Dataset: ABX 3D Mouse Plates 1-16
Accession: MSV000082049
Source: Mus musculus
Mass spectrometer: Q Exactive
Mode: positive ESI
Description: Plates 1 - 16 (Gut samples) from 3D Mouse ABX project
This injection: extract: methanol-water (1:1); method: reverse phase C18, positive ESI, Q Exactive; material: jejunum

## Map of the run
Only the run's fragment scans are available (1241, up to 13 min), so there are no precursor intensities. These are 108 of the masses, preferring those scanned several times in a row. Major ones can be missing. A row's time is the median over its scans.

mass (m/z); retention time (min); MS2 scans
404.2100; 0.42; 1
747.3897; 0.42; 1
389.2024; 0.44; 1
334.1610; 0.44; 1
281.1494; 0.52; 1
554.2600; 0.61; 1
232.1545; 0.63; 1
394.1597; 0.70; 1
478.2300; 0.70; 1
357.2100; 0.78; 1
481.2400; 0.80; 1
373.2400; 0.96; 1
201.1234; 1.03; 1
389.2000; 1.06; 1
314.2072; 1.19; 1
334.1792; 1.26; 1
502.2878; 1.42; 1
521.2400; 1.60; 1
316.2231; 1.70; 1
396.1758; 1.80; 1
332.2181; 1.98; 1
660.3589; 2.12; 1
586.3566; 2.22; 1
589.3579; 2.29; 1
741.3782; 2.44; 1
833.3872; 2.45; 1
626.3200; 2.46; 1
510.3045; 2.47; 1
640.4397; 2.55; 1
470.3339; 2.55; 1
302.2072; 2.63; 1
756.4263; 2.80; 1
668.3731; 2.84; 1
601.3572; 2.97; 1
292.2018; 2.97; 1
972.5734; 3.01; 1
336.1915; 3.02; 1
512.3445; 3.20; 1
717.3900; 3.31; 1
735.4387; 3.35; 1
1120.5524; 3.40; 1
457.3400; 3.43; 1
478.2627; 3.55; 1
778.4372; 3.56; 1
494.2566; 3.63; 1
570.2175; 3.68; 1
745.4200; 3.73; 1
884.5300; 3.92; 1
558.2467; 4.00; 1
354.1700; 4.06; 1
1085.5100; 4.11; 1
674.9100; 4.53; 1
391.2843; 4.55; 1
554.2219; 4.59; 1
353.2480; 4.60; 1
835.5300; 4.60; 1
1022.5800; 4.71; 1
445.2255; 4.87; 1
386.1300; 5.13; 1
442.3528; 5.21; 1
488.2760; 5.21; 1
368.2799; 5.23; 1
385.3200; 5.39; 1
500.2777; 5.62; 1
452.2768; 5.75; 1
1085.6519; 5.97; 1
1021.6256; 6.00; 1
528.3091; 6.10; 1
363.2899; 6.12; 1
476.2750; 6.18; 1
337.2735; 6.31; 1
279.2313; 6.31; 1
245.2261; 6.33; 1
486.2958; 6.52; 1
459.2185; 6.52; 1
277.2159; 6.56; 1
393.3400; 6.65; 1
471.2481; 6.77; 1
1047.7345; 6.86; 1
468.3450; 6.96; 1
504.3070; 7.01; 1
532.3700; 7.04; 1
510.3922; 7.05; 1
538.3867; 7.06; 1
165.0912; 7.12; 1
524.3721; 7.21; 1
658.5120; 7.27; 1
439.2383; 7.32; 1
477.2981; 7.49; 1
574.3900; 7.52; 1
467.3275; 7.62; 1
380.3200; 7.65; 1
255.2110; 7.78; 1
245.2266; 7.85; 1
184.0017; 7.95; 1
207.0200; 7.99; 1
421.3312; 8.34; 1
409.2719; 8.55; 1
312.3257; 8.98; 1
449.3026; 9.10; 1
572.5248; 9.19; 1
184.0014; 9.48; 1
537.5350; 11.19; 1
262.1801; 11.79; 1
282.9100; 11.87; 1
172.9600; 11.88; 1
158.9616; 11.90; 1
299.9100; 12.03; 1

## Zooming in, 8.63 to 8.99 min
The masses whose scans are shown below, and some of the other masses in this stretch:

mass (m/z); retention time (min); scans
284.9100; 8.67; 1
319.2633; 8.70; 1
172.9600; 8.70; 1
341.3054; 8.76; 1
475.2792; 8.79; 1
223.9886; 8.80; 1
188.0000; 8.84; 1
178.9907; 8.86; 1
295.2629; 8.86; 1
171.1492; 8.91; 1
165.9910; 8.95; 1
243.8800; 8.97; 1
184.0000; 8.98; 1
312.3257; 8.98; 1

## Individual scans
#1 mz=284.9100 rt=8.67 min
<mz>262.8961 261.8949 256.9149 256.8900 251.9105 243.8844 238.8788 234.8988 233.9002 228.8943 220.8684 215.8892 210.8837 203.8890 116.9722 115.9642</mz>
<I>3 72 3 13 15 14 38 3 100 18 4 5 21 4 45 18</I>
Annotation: Likely inorganic or metal-containing ion.

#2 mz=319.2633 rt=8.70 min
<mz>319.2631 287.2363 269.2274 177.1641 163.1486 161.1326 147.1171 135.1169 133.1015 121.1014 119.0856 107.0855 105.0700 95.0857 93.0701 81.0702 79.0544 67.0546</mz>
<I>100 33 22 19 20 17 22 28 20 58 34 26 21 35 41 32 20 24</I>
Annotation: A weak lead: FA 20:3;O methyl ester, C21H36O3, [M+H-H2O]+.
Assigned peaks:
  67.0546 C5H7+
  79.0544 C6H7+
  81.0702 C6H9+
  93.0701 C7H9+
  95.0857 C7H11+
  105.0700 C8H9+
  107.0855 C8H11+
  119.0856 C9H11+
  121.1014 C9H13+
  133.1015 C10H13+
  135.1169 C10H15+
  147.1171 C11H15+
  161.1326 C12H17+
  163.1486 C12H19+
  177.1641 C13H21+
  269.2274 C20H29+
  287.2363 C20H31O+
  319.2631 precursor

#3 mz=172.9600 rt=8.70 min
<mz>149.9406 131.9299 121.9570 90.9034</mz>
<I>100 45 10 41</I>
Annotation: Likely inorganic or metal-containing ion.

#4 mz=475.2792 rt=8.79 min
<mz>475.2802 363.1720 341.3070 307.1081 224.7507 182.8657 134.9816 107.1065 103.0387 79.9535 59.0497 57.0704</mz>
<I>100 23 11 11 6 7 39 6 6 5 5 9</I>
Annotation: Best ion formula, uncertain: C22H45NaO7P+. A better scan would help confirm this.

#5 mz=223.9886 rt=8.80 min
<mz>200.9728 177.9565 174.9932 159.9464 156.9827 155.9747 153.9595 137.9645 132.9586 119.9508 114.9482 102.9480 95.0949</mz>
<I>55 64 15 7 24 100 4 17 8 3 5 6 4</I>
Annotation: Likely inorganic or metal-containing ion.

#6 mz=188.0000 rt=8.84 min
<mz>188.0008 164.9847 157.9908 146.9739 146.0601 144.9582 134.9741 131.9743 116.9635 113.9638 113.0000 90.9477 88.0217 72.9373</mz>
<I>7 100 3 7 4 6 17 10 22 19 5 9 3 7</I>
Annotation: Likely inorganic or metal-containing ion.

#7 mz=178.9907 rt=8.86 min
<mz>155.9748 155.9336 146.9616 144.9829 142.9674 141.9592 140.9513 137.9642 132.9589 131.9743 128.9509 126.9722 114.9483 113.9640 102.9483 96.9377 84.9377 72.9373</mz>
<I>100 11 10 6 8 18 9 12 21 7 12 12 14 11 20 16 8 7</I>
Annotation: Likely inorganic or metal-containing ion.

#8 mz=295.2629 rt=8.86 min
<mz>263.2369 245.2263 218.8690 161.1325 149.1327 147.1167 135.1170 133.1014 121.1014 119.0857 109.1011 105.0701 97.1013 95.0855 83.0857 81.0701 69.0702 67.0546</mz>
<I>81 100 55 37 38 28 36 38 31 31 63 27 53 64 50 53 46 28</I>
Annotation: A weak lead: FA 18:1;O methyl ester, C19H36O3, [M+H-H2O]+.
Assigned peaks:
  67.0546 C5H7+
  69.0702 C5H9+
  81.0701 C6H9+
  83.0857 C6H11+
  95.0855 C7H11+
  97.1013 C7H13+
  105.0701 C8H9+
  109.1011 C8H13+
  119.0857 C9H11+
  121.1014 C9H13+
  133.1014 C10H13+
  135.1170 C10H15+
  147.1167 C11H15+
  149.1327 C11H17+
  161.1325 C12H17+
  245.2263 C18H29+
  263.2369 C18H31O+

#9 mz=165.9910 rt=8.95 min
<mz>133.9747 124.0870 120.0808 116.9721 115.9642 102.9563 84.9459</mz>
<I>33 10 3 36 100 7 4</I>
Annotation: Likely inorganic or metal-containing ion.

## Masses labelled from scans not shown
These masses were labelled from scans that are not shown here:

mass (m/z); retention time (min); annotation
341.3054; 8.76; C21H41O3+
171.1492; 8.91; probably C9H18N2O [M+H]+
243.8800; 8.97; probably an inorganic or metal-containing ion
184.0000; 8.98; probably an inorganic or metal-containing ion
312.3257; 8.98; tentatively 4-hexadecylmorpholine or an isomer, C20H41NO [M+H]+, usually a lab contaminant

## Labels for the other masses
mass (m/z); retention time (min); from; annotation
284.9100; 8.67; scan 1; probably an inorganic or metal-containing ion
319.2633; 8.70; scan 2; tentatively FA 20:3;O methyl ester, C21H36O3 [M+H-H2O]+
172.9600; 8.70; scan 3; probably an inorganic or metal-containing ion
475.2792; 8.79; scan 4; tentatively C22H45NaO7P+
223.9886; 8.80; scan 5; probably an inorganic or metal-containing ion
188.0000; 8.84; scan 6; probably an inorganic or metal-containing ion
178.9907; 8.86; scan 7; probably an inorganic or metal-containing ion
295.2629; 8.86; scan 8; tentatively FA 18:1;O methyl ester, C19H36O3 [M+H-H2O]+
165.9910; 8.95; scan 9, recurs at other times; probably an inorganic or metal-containing ion (perhaps background, or a peak's tail)